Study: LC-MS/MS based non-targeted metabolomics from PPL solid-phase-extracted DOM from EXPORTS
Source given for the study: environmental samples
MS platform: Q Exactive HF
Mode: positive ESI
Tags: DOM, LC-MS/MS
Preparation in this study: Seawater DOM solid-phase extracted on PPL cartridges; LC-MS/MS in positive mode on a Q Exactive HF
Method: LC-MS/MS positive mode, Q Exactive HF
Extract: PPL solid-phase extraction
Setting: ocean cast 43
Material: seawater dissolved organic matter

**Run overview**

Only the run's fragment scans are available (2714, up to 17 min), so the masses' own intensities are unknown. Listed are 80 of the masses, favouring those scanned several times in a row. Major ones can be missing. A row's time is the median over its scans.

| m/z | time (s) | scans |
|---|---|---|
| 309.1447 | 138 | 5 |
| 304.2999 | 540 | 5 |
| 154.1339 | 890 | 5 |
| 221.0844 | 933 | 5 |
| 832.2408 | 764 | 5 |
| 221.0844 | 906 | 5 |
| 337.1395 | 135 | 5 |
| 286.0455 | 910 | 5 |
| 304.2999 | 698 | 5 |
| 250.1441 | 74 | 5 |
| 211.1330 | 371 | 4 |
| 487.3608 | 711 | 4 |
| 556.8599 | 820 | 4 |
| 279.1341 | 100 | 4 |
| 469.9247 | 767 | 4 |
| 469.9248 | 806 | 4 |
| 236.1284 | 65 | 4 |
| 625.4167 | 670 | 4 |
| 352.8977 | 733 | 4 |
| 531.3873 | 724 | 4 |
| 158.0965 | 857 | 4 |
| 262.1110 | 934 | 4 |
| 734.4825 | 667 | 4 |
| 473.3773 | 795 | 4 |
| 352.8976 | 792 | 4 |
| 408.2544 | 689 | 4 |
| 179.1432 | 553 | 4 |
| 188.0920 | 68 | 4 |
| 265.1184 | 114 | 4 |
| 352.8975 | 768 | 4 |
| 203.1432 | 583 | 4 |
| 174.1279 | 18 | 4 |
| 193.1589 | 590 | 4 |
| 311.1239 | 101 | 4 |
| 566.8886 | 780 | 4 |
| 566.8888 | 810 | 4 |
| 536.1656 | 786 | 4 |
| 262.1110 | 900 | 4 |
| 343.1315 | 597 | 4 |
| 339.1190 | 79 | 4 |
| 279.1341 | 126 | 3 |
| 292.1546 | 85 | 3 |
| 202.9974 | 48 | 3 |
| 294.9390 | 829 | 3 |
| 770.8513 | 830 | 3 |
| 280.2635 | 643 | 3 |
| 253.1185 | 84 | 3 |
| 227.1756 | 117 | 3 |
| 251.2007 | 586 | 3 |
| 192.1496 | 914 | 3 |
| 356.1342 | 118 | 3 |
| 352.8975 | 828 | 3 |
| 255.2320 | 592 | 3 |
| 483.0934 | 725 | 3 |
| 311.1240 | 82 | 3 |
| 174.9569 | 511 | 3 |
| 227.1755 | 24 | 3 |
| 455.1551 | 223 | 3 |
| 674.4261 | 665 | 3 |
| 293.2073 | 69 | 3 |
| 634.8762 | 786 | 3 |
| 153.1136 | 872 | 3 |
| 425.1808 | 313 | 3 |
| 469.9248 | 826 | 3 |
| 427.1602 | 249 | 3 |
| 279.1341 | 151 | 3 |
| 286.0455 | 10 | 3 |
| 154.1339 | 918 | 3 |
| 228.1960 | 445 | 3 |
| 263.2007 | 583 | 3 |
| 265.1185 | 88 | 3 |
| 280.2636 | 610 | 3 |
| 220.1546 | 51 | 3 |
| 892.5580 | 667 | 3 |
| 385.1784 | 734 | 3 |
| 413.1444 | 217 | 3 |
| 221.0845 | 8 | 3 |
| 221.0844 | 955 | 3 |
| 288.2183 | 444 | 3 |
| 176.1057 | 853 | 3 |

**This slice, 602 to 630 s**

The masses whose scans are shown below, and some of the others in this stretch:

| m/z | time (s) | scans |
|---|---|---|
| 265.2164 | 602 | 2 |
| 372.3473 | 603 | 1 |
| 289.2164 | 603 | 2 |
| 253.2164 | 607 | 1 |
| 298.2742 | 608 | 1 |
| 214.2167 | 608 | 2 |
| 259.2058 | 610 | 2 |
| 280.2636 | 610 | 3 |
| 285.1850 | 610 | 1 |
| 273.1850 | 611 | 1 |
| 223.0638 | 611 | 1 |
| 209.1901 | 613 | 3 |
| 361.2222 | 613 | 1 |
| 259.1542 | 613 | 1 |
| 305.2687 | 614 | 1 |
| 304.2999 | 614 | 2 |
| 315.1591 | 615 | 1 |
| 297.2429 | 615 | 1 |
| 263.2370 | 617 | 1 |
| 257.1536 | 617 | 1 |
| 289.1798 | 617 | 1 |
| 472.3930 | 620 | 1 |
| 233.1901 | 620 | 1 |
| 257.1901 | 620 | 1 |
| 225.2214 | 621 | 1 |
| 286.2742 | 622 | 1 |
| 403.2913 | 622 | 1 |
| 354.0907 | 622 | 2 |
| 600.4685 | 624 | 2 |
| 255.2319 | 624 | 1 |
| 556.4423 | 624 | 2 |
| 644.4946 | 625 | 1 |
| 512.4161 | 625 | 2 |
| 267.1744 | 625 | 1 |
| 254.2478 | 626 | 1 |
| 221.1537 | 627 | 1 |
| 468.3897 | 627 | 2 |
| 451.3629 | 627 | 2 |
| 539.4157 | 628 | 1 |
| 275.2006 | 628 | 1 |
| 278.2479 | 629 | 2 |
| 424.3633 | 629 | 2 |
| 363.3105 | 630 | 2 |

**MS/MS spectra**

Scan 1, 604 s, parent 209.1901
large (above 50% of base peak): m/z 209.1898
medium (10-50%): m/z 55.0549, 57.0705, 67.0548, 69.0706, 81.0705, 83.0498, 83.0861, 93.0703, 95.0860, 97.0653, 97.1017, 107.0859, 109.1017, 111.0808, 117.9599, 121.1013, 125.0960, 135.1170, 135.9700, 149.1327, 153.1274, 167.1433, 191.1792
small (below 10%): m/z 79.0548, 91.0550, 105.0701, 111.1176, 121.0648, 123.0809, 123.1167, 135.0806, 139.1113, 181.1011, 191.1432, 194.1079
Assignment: Assigned product ions: 167.1433 C11H19O+, 95.0860 C7H11+. Likely formula C14H24O ([M+H]+, ion C14H25O+). Estimated probability 0.96.

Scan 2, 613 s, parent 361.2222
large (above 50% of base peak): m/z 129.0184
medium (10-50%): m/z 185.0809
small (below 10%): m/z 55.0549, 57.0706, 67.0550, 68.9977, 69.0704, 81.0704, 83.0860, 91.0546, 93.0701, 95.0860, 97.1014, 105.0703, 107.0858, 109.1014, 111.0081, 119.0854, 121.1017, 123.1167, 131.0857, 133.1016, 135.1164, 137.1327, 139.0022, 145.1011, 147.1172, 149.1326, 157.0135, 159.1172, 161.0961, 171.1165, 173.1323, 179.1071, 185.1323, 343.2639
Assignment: [M+H]+ of C18H32O7: Tributyl citrate, CCCCOC(=O)CC(O)(CC(=O)OCCCC)C(=O)OCCCC, or an isomer much like it. Estimated probability 0.96. Likely class: Carboxylic acids and derivatives.
Structure candidates for C18H32O7 [M+H]+, most likely first: 0.28 Tributyl citrate, CCCCOC(=O)CC(O)(CC(=O)OCCCC)C(=O)OCCCC; 0.04 tris(2-methylpropyl) 2-hydroxypropane-1,2,3-tricarboxylate, CC(C)COC(=O)CC(O)(CC(=O)OCC(C)C)C(=O)OCC(C)C; 0.68 something else

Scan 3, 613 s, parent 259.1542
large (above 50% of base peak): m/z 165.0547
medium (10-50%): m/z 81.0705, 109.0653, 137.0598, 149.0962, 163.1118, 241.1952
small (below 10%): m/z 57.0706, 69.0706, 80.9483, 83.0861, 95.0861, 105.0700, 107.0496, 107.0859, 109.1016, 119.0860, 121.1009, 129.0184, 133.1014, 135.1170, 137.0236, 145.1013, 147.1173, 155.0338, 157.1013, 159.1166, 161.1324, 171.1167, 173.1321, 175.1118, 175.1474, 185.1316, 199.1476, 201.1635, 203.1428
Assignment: Ion formula probably C13H23O5+. The call may need more than this one scan. Some main peaks are unassigned, so the spectrum may be mixed.

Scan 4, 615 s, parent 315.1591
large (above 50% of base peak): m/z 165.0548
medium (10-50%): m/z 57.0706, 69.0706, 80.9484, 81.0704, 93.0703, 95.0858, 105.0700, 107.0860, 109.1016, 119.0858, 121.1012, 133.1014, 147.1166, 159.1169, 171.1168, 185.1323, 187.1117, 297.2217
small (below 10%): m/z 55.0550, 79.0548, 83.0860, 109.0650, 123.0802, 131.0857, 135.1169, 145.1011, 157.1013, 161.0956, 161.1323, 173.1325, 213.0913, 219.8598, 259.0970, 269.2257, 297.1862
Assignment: Likely formula C19H22O4 ([M+H]+, ion C19H23O4+). Estimated probability 0.93.

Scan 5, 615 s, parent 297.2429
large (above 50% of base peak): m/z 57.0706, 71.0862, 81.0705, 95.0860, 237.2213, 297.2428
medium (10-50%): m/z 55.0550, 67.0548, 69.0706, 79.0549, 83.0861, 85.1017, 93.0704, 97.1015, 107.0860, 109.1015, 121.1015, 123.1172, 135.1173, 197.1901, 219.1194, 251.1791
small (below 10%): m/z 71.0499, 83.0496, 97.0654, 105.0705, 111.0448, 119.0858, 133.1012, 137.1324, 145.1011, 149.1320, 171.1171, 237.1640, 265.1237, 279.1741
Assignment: The ion is C18H33O3+. Estimated probability 1.00.

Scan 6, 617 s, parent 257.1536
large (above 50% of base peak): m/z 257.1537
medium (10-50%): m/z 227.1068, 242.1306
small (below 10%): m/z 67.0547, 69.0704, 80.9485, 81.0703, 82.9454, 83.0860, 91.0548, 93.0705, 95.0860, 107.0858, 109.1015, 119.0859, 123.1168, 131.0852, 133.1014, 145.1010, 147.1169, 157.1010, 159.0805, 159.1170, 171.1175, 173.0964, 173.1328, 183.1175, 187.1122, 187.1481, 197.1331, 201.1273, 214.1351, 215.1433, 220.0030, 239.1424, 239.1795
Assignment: Fragments: 227.1068 C15H15O2+, 159.1170 C12H15+, 109.1015 C8H13+, 95.0860 C7H11+, 81.0703 C6H9+, 69.0704 C5H9+. The ion is C17H21O2+. Estimated probability 0.97.

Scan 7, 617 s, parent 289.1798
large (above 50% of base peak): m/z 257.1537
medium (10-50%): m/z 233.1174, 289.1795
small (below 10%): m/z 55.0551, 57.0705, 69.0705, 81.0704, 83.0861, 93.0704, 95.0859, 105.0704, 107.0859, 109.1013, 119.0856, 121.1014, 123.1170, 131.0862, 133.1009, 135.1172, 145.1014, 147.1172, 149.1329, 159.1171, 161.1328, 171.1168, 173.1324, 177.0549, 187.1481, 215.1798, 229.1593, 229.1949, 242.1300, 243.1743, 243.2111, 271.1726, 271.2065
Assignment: Assigned product ions: 257.1537 C17H21O2+, 233.1174 C14H17O3+, 177.0549 C10H9O3+. The ion is C18H25O3+. Estimated probability 1.00.

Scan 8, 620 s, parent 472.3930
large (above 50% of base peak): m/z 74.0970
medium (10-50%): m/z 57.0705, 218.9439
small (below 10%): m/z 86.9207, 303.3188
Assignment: By mass alone: 74.0970 C4H12N+, 57.0705 C4H9+. Formula candidates: C34H50N+ 0.11.

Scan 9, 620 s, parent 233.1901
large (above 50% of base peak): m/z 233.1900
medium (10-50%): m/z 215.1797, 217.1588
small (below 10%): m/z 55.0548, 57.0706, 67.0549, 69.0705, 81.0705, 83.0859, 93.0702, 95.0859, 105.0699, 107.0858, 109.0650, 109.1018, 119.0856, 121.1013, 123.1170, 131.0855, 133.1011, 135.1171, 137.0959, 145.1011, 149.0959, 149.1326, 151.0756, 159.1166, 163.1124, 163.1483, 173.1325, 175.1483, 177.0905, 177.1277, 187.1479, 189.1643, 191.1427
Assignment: The ion is C16H25O+. Estimated probability 1.00.

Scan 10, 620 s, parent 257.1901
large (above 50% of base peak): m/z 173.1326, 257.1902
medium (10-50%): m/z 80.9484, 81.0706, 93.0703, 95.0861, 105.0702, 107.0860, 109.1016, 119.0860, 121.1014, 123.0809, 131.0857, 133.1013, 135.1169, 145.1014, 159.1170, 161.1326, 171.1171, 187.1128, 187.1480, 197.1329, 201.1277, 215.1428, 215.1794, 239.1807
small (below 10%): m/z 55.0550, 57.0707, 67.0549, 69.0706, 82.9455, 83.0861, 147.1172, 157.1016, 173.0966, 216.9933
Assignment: The ion is C18H25O+. Estimated probability 1.00.

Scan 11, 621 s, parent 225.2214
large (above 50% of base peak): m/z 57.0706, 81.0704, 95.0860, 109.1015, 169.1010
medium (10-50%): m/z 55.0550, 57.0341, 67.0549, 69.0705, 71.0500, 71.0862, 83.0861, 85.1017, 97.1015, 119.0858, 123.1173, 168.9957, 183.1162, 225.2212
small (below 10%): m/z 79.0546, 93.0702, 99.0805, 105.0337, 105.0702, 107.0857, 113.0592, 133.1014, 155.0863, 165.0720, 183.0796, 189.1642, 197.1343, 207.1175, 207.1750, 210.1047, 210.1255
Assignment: The ion is C15H29O+. Estimated probability 1.00.
Structure candidates, most likely first: 0.08 pentadec-2-en-4-one, CC=CC(=O)CCCCCCCCCCC as [M+H]+; 0.04 2-hydroxypentadecan-4-one, CCCCCCCCCCCC(=O)CC(C)O as [M+H-H2O]+; 0.03 1-hydroxypentadecan-4-one, CCCCCCCCCCCC(=O)CCCO as [M+H-H2O]+; 0.03 pentadec-3-en-2-one, CCCCCCCCCCCC=CC(C)=O as [M+H]+; 0.82 something else

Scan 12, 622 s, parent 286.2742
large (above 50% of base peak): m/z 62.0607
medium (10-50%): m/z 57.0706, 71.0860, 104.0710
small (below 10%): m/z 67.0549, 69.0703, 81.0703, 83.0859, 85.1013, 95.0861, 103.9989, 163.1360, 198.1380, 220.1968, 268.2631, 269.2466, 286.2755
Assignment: [M+H]+ of C17H35NO2; a weak lead is Pentadecanoyl Ethanolamide, CCCCCCCCCCCCCCC(=O)NCCO or something close to it. Estimated probability 0.55. Likely class: Organonitrogen compounds.

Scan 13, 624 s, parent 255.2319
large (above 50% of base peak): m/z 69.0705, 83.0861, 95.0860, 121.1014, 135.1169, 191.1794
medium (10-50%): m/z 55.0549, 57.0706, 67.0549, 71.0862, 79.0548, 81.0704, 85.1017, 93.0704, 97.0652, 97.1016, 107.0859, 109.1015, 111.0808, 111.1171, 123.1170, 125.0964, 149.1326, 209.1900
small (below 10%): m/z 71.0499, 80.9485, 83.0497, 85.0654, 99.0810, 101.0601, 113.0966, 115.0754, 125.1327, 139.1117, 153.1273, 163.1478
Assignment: Fragments: 191.1794 C14H23+, 83.0861 C6H11+, 69.0705 C5H9+. The ion is C16H31O2+. Estimated probability 1.00.

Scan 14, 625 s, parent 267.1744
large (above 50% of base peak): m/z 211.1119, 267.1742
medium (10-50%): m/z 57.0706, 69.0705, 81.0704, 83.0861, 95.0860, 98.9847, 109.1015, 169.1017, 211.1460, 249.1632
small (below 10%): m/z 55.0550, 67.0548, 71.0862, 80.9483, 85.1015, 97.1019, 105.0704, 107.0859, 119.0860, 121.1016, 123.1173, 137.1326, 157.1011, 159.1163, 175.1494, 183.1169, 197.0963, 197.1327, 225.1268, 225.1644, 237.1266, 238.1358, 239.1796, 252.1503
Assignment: Fragments: 211.1119 C15H15O+, 109.1015 C8H13+, 95.0860 C7H11+, 81.0704 C6H9+, 69.0705 C5H9+, 57.0706 C4H9+. The ion is C19H23O+. Estimated probability 1.00.

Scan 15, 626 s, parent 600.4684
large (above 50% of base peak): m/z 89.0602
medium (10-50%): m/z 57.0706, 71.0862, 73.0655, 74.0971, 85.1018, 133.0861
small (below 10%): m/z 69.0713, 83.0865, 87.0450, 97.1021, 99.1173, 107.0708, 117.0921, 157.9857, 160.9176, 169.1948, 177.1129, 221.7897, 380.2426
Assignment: Peaks explained: 133.0861 C6H13O3+, 89.0602 C4H9O2+. The ion is C30H66NO10+. Estimated probability 1.00. Likely class: Organooxygen compounds.

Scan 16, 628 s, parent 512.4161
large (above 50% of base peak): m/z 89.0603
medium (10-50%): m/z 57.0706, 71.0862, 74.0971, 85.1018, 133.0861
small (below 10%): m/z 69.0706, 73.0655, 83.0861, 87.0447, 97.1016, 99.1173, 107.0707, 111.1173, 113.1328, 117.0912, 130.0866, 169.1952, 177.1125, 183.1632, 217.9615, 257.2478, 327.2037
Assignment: The ion is C26H58NO8+. Estimated probability 1.00. Likely class: Organooxygen compounds.

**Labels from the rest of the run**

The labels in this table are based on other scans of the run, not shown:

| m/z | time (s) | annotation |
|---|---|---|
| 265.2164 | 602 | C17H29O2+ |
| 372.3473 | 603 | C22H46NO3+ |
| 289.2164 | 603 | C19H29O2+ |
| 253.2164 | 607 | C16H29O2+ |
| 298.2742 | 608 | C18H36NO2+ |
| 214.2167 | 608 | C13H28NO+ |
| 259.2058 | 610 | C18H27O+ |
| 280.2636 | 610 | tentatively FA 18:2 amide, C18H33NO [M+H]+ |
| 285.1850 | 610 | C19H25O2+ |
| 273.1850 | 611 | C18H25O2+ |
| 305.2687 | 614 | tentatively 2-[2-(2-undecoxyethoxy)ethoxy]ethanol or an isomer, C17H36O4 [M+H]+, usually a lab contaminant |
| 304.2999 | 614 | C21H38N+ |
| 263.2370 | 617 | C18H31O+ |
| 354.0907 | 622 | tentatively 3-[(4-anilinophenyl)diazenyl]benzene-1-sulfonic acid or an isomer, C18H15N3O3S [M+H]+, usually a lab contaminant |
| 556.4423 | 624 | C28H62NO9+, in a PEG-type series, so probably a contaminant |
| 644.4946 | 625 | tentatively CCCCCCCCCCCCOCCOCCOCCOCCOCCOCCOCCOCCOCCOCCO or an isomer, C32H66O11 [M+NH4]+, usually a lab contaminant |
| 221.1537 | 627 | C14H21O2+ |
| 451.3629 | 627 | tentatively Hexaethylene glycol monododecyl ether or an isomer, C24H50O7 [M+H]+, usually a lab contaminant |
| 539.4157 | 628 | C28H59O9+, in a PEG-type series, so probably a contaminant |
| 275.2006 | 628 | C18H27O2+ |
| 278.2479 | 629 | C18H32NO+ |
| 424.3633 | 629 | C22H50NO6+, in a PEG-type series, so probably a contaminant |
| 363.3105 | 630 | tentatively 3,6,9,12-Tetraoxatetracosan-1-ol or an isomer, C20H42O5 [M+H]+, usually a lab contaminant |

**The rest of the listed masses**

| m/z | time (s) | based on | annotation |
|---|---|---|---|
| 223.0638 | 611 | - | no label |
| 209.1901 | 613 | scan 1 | probably C14H24O [M+H]+ |
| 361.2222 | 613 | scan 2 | Tributyl citrate or an isomer, C18H32O7 [M+H]+, usually a lab contaminant |
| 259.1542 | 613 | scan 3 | tentatively C13H23O5+ (the spectrum may be mixed) |
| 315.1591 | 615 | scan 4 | probably C19H22O4 [M+H]+ |
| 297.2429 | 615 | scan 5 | C18H33O3+ |
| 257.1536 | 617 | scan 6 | C17H21O2+ |
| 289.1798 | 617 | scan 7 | C18H25O3+ |
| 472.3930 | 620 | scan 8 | no label |
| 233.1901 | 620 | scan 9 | C16H25O+ |
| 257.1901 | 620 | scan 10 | C18H25O+ |
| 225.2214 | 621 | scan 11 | C15H29O+ |
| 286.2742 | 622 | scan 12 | tentatively Pentadecanoyl Ethanolamide or an isomer, C17H35NO2 [M+H]+ |
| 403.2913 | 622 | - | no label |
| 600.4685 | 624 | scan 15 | C30H66NO10+, in a PEG-type series, so probably a contaminant |
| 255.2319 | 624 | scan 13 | C16H31O2+ |
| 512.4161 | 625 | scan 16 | C26H58NO8+, in a PEG-type series, so probably a contaminant |
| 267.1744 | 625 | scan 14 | C19H23O+ |
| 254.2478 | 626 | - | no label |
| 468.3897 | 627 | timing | probably [M+NH4]+ of the molecule that gives 451.3629 (tentatively Hexaethylene glycol monododecyl ether or an isomer), usually a lab contaminant |

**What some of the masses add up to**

- At 627 s, 2 masses probably come from one molecule, tentatively Hexaethylene glycol monododecyl ether or an isomer (C24H50O7), usually a lab contaminant: 451.3629 [M+H]+ and 468.3897 [M+NH4]+.